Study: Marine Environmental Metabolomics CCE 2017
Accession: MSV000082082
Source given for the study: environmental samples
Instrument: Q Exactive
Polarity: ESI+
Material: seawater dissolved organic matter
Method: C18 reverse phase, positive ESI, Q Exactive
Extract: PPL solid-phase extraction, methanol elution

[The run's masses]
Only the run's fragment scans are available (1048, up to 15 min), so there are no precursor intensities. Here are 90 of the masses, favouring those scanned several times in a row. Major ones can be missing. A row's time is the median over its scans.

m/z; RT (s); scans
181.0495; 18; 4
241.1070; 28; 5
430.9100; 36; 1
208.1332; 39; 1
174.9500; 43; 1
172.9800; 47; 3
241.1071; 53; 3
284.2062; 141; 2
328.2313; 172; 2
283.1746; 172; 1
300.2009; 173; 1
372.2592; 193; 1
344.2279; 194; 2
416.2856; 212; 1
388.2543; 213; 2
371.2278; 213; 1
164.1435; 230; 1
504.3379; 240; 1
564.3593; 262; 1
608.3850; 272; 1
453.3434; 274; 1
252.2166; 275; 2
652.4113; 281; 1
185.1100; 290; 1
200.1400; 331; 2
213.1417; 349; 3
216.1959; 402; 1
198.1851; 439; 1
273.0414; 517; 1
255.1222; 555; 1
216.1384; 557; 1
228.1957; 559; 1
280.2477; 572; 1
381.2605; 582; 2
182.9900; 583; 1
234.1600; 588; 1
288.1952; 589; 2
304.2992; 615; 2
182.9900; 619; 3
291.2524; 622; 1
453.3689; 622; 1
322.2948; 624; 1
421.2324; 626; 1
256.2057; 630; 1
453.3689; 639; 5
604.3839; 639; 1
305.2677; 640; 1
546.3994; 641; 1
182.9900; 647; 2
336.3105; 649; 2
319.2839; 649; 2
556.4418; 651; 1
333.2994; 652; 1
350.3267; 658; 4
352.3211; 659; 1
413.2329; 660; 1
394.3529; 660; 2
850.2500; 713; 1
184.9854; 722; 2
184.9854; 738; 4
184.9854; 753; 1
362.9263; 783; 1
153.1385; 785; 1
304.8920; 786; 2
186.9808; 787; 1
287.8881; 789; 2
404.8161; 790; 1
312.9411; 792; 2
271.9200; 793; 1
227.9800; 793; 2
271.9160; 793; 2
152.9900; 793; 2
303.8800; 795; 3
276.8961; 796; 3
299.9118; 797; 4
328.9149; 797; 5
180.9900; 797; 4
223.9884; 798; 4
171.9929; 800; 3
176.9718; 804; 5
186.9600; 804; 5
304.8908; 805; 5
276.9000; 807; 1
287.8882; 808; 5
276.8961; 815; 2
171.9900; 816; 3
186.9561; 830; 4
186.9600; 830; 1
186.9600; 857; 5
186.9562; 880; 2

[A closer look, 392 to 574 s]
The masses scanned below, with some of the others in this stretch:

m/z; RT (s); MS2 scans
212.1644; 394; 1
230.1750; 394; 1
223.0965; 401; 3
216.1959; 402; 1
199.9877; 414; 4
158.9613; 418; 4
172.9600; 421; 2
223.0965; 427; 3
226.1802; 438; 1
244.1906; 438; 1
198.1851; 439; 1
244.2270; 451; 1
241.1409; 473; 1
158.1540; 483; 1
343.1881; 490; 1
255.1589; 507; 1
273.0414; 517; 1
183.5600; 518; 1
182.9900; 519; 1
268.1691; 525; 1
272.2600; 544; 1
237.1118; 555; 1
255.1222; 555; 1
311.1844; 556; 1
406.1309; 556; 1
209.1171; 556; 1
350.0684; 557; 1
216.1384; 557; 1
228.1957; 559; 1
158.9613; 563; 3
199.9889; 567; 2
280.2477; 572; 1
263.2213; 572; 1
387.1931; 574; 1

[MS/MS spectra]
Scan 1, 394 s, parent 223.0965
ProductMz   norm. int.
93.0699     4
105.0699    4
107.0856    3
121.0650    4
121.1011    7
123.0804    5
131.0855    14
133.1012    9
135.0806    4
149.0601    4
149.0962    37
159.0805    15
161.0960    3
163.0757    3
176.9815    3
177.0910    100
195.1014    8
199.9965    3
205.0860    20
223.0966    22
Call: Level 3: related to the [M+H]+ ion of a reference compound, CC(C(=O)O)=C1CCC2(C)CCC(=O)C(C)C2C1=O, with -C3H6 (-42.0470 Da). So [M+H]+ of C12H14O4. The formula is firmer than the structure.
Annotated peaks: 93.0699: C7H9+ (loss of C5H6O4); 105.0699: C8H9+ (loss of C4H6O4); 107.0856: C8H11+ (loss of C4H4O4); 121.0650: C8H9O+ (loss of C4H6O3); 121.1011: C9H13+ (loss of C3H2O4); 123.0804: C8H11O+ (loss of C4H4O3); 131.0855: C10H11+ (loss of C2H4O4); 133.1012: C10H13+ (loss of C2H2O4); 135.0806: C9H11O+ (loss of C3H4O3); 149.0601: C9H9O2+ (loss of C3H6O2); 149.0962: C10H13O+ (loss of C2H2O3); 159.0805: C11H11O+ (loss of CH2O2 + H2O); 161.0960: C11H13O+ (loss of CH2O3); 163.0757: C10H11O2+ (loss of C2H4O2); 177.0910: C11H13O2+ (loss of CH2O2); 195.1014: C11H15O3+ (loss of CO); 205.0860: C12H13O3+ (loss of H2O); 223.0966: C12H15O4+ precursor

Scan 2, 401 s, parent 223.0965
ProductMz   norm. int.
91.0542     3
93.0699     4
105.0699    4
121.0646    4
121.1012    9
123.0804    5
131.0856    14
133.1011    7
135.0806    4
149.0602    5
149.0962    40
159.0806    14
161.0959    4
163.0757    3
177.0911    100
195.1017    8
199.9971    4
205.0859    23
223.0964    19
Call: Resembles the [M+H]+ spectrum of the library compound (CC(C(=O)O)=C1CCC2(C)CCC(=O)C(C)C2C1=O, m/z 265.1434); the precursor differs by -C3H6. So [M+H]+ of C12H14O4. The formula is firmer than the structure.
Annotated peaks: 91.0542: C7H7+ (loss of C5H8O4); 93.0699: C7H9+ (loss of C5H6O4); 105.0699: C8H9+ (loss of C4H6O4); 121.0646: C8H9O+ (loss of C4H6O3); 121.1012: C9H13+ (loss of C3H2O4); 123.0804: C8H11O+ (loss of C4H4O3); 131.0856: C10H11+ (loss of C2H4O4); 133.1011: C10H13+ (loss of C2H2O4); 135.0806: C9H11O+ (loss of C3H4O3); 149.0602: C9H9O2+ (loss of C3H6O2); 149.0962: C10H13O+ (loss of C2H2O3); 159.0806: C11H11O+ (loss of CH2O2 + H2O); 161.0959: C11H13O+ (loss of CH2O3); 163.0757: C10H11O2+ (loss of C2H4O2); 177.0911: C11H13O2+ (loss of CH2O2); 195.1017: C11H15O3+ (loss of CO); 205.0859: C12H13O3+ (loss of H2O); 223.0964: C12H15O4+ precursor

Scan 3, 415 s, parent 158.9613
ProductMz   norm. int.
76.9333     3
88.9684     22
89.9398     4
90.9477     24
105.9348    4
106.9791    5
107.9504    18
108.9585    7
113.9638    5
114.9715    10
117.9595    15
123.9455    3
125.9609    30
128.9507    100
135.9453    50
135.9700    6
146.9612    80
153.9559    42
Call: Likely salt cluster ion. Estimated probability 0.80.

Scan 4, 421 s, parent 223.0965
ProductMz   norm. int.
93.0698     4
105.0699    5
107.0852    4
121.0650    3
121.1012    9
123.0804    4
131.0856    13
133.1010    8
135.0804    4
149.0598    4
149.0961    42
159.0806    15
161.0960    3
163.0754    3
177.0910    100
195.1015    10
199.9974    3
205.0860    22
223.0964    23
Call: Level 3: related to the [M+H]+ ion of a known compound, CC(C(=O)O)=C1CCC2(C)CCC(=O)C(C)C2C1=O, with -C3H6 (-42.0470 Da). So [M+H]+ of C12H14O4. Treat the relationship as a lead only.
Annotated peaks: 93.0698: C7H9+ (loss of C5H6O4); 105.0699: C8H9+ (loss of C4H6O4); 107.0852: C8H11+ (loss of C4H4O4); 121.0650: C8H9O+ (loss of C4H6O3); 121.1012: C9H13+ (loss of C3H2O4); 123.0804: C8H11O+ (loss of C4H4O3); 131.0856: C10H11+ (loss of C2H4O4); 133.1010: C10H13+ (loss of C2H2O4); 135.0804: C9H11O+ (loss of C3H4O3); 149.0598: C9H9O2+ (loss of C3H6O2); 149.0961: C10H13O+ (loss of C2H2O3); 159.0806: C11H11O+ (loss of CH2O2 + H2O); 161.0960: C11H13O+ (loss of CH2O3); 163.0754: C10H11O2+ (loss of C2H4O2); 177.0910: C11H13O2+ (loss of CH2O2); 195.1015: C11H15O3+ (loss of CO); 205.0860: C12H13O3+ (loss of H2O); 223.0964: C12H15O4+ precursor

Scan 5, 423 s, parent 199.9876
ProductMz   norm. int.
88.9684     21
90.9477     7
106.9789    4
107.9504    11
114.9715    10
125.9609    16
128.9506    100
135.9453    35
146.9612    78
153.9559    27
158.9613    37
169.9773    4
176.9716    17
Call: Likely inorganic or metal-containing ion. Estimated probability 0.80.

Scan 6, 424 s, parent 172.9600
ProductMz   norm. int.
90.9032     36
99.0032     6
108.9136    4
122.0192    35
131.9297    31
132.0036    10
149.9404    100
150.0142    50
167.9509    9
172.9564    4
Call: Likely inorganic or metal-containing ion. Estimated probability 0.80.

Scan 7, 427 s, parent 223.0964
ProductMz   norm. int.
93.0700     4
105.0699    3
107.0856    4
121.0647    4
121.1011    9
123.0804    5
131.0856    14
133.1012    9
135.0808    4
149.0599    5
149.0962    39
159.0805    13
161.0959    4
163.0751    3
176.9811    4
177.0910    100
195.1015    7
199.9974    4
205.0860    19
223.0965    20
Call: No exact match. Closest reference: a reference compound, CC(C(=O)O)=C1CCC2(C)CCC(=O)C(C)C2C1=O ([M+H]+ 265.1434), shifted by -42.0470 (-C3H6). Likely C12H14O4, observed as [M+H]+. The link is tentative.
Annotated peaks: 93.0700: C7H9+ (loss of C5H6O4); 105.0699: C8H9+ (loss of C4H6O4); 107.0856: C8H11+ (loss of C4H4O4); 121.0647: C8H9O+ (loss of C4H6O3); 121.1011: C9H13+ (loss of C3H2O4); 123.0804: C8H11O+ (loss of C4H4O3); 131.0856: C10H11+ (loss of C2H4O4); 133.1012: C10H13+ (loss of C2H2O4); 135.0808: C9H11O+ (loss of C3H4O3); 149.0599: C9H9O2+ (loss of C3H6O2); 149.0962: C10H13O+ (loss of C2H2O3); 159.0805: C11H11O+ (loss of CH2O2 + H2O); 161.0959: C11H13O+ (loss of CH2O3); 163.0751: C10H11O2+ (loss of C2H4O2); 177.0910: C11H13O2+ (loss of CH2O2); 195.1015: C11H15O3+ (loss of CO); 205.0860: C12H13O3+ (loss of H2O); 223.0965: C12H15O4+ precursor

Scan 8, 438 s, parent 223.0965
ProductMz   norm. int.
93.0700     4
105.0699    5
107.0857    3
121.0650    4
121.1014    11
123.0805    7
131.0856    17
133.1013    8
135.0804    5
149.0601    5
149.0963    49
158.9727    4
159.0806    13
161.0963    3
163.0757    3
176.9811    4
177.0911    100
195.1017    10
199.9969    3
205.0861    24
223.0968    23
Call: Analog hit: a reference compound | CC(C(=O)O)=C1CCC2(C)CCC(=O)C(C)C2C1=O | [M+H]+ | delta -42.0470 | -C3H6. Likely C12H14O4, observed as [M+H]+. The formula is firmer than the structure.
Annotated peaks: 93.0700: C7H9+ (loss of C5H6O4); 105.0699: C8H9+ (loss of C4H6O4); 107.0857: C8H11+ (loss of C4H4O4); 121.0650: C8H9O+ (loss of C4H6O3); 121.1014: C9H13+ (loss of C3H2O4); 123.0805: C8H11O+ (loss of C4H4O3); 131.0856: C10H11+ (loss of C2H4O4); 133.1013: C10H13+ (loss of C2H2O4); 135.0804: C9H11O+ (loss of C3H4O3); 149.0601: C9H9O2+ (loss of C3H6O2); 149.0963: C10H13O+ (loss of C2H2O3); 159.0806: C11H11O+ (loss of CH2O2 + H2O); 161.0963: C11H13O+ (loss of CH2O3); 163.0757: C10H11O2+ (loss of C2H4O2); 177.0911: C11H13O2+ (loss of CH2O2); 195.1017: C11H15O3+ (loss of CO); 205.0861: C12H13O3+ (loss of H2O); 223.0968: C12H15O4+ precursor

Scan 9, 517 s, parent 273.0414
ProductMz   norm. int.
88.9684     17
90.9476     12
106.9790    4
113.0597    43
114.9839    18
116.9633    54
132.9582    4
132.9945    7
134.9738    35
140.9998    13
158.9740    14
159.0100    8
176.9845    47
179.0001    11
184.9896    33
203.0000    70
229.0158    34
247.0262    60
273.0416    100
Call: Reads as iron adduct ion (FeC10H17O5+). Estimated probability 0.85.

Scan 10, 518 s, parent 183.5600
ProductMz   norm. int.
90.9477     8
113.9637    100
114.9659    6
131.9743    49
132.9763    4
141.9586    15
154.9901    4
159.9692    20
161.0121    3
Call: Likely inorganic or metal-containing ion. Estimated probability 0.80.

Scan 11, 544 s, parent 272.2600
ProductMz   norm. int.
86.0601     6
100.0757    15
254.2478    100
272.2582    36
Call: Ion C16H34NO2+, likely [M+H]+ of C16H33NO2; structure open. Estimated probability 0.80.
Possible structures for C16H33NO2 [M+H]+ (probability): CCCCCCCCCCCCN1CCOC(O)C1 (in silico): 0.11; not listed: 0.89
Annotated peaks: 86.0601: C4H8NO+ (loss of C12H26O); 100.0757: C5H10NO+ (loss of C11H24O); 254.2478: C16H32NO+ (loss of H2O); 272.2582: C16H34NO2+ precursor

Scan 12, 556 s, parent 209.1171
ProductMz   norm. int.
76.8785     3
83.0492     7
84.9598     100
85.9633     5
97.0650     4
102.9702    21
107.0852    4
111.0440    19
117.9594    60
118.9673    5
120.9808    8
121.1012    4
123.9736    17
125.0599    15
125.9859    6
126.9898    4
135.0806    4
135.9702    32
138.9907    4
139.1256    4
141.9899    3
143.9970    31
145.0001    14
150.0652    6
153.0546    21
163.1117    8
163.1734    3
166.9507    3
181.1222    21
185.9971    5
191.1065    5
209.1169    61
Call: The ion is C12H17O3+. Some main peaks are unassigned, so the spectrum may be mixed.

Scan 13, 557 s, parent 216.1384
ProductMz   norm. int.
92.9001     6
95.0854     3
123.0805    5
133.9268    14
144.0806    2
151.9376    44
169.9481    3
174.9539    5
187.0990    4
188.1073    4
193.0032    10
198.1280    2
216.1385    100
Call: Likely inorganic or metal-containing ion. Estimated probability 0.80.

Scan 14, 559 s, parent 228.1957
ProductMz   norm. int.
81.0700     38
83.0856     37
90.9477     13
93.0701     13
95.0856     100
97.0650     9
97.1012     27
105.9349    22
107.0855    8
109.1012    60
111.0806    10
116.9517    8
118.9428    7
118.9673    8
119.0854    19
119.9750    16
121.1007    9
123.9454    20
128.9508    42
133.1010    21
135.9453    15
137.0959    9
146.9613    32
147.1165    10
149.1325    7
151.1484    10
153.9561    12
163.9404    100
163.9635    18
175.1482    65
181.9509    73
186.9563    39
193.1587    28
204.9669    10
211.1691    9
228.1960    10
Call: The ion is C13H26NO2+. Estimated probability 1.00.
Annotated peaks: 81.0700: C6H9+ (loss of C7H17NO2); 83.0856: C6H11+ (loss of C7H15NO2); 93.0701: C7H9+; 95.0856: C7H11+ (loss of C6H15NO2); 97.0650: C6H9O+ (loss of C7H17NO); 97.1012: C7H13+ (loss of C6H13NO2); 107.0855: C8H11+; 109.1012: C8H13+ (loss of C5H13NO2); 111.0806: C7H11O+ (loss of C6H15NO); 119.0854: C9H11+; 121.1007: C9H13+; 133.1010: C10H13+; 147.1165: C11H15+; 149.1325: C11H17+; 151.1484: C11H19+ (loss of C2H7NO2); 175.1482: C13H19+ (loss of 2 H2O + NH3); 193.1587: C13H21O+ (loss of H2O + NH3); 211.1691: C13H23O2+ (loss of NH3); 228.1960: C13H26NO2+ precursor

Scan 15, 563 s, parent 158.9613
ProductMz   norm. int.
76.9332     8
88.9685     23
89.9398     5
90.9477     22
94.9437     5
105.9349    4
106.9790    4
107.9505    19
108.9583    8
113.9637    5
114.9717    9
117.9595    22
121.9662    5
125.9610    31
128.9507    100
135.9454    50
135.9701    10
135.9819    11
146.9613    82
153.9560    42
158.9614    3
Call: Likely salt cluster ion. Estimated probability 0.80.

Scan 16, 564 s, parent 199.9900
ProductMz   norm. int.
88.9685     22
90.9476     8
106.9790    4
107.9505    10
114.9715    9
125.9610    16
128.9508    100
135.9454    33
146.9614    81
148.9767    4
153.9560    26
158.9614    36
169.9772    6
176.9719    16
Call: Likely inorganic or metal-containing ion. Estimated probability 0.80.

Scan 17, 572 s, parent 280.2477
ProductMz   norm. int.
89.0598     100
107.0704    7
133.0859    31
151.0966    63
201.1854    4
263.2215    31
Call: Ion C14H34NO4+, likely [M+NH4]+ of C14H30O4; structure open. Estimated probability 0.99. Class: Organooxygen compounds.
Possible structures for C14H30O4 [M+NH4]+ (probability): 2-[2-(2-octoxyethoxy)ethoxy]ethanol, CCCCCCCCOCCOCCOCCO: 0.43; not listed: 0.57
Annotated peaks: 107.0704: C4H11O3+ (loss of C10H23NO); 151.0966: C6H15O4+ (loss of C8H19N); 263.2215: C14H31O4+ (loss of NH3)

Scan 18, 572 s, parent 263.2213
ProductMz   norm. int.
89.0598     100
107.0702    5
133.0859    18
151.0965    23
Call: Elutes with scan 17, and the two masses fit one molecule, C14H30O4, as [M+NH4]+ there and [M+H]+ here. Likely 2-[2-(2-octoxyethoxy)ethoxy]ethanol, CCCCCCCCOCCOCCOCCO (C14H30O4, [M+H]+). Estimated probability 0.77. Class: Organooxygen compounds.
Possible structures for C14H30O4 [M+H]+ (probability): 2-[2-(2-octoxyethoxy)ethoxy]ethanol, CCCCCCCCOCCOCCOCCO: 0.77; 2-[2-[2-(2-ethylhexoxy)ethoxy]ethoxy]ethanol, CCCCC(CC)COCCOCCOCCO: 0.03; not listed: 0.20
Annotated peaks: 107.0702: C4H11O3+ from *OCCOCCO; 151.0965: C6H15O4+ from *OCCOCCOCCO

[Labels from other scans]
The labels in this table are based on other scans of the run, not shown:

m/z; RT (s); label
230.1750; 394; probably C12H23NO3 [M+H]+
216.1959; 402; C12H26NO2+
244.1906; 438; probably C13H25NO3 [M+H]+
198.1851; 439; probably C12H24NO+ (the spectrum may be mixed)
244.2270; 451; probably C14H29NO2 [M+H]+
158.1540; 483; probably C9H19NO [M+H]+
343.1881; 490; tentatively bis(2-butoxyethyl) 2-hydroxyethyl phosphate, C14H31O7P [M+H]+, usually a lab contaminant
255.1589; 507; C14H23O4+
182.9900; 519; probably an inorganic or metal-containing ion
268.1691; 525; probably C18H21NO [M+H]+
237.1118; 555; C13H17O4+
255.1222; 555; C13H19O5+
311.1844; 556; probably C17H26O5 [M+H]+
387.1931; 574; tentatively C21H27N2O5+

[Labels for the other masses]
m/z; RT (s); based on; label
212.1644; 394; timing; probably [M+H-H2O]+ of the molecule that gives 230.1750 (C12H23NO3)
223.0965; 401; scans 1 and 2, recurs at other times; probably C12H14O4 [M+H]+ (perhaps background, or a peak's tail)
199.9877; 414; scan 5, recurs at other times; probably an inorganic or metal-containing ion (perhaps background, or a peak's tail)
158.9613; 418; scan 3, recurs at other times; probably a salt cluster ion (perhaps background, or a peak's tail)
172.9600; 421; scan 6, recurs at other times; probably an inorganic or metal-containing ion (perhaps background, or a peak's tail)
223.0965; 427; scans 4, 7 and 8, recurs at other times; probably C12H14O4 [M+H]+ (perhaps background, or a peak's tail)
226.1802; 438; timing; probably [M+H-H2O]+ of the molecule that gives 244.1906 (C13H25NO3)
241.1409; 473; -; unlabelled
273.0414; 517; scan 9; probably an iron adduct ion
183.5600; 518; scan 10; probably an inorganic or metal-containing ion
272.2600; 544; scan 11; probably C16H33NO2 [M+H]+
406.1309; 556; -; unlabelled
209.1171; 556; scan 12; probably C12H17O3+ (the spectrum may be mixed)
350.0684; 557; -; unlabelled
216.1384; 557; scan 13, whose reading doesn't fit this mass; unlabelled
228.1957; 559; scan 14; C13H26NO2+
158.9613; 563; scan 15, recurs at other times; probably a salt cluster ion (perhaps background, or a peak's tail)
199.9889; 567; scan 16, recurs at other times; probably an inorganic or metal-containing ion (perhaps background, or a peak's tail)
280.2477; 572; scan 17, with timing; probably [M+NH4]+ of the molecule that gives 263.2213 (likely 2-[2-(2-octoxyethoxy)ethoxy]ethanol), usually a lab contaminant
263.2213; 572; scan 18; likely 2-[2-(2-octoxyethoxy)ethoxy]ethanol, C14H30O4 [M+H]+, usually a lab contaminant

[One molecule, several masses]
- At 394 s, 2 masses probably come from one molecule, C12H23NO3: 230.1750 [M+H]+ and 212.1644 [M+H-H2O]+.
- At 438 s, 2 masses probably come from one molecule, C13H25NO3: 244.1906 [M+H]+ and 226.1802 [M+H-H2O]+.
- At 572 s, 2 masses probably come from one molecule, likely 2-[2-(2-octoxyethoxy)ethoxy]ethanol (C14H30O4), usually a lab contaminant: 263.2213 [M+H]+ and 280.2477 [M+NH4]+.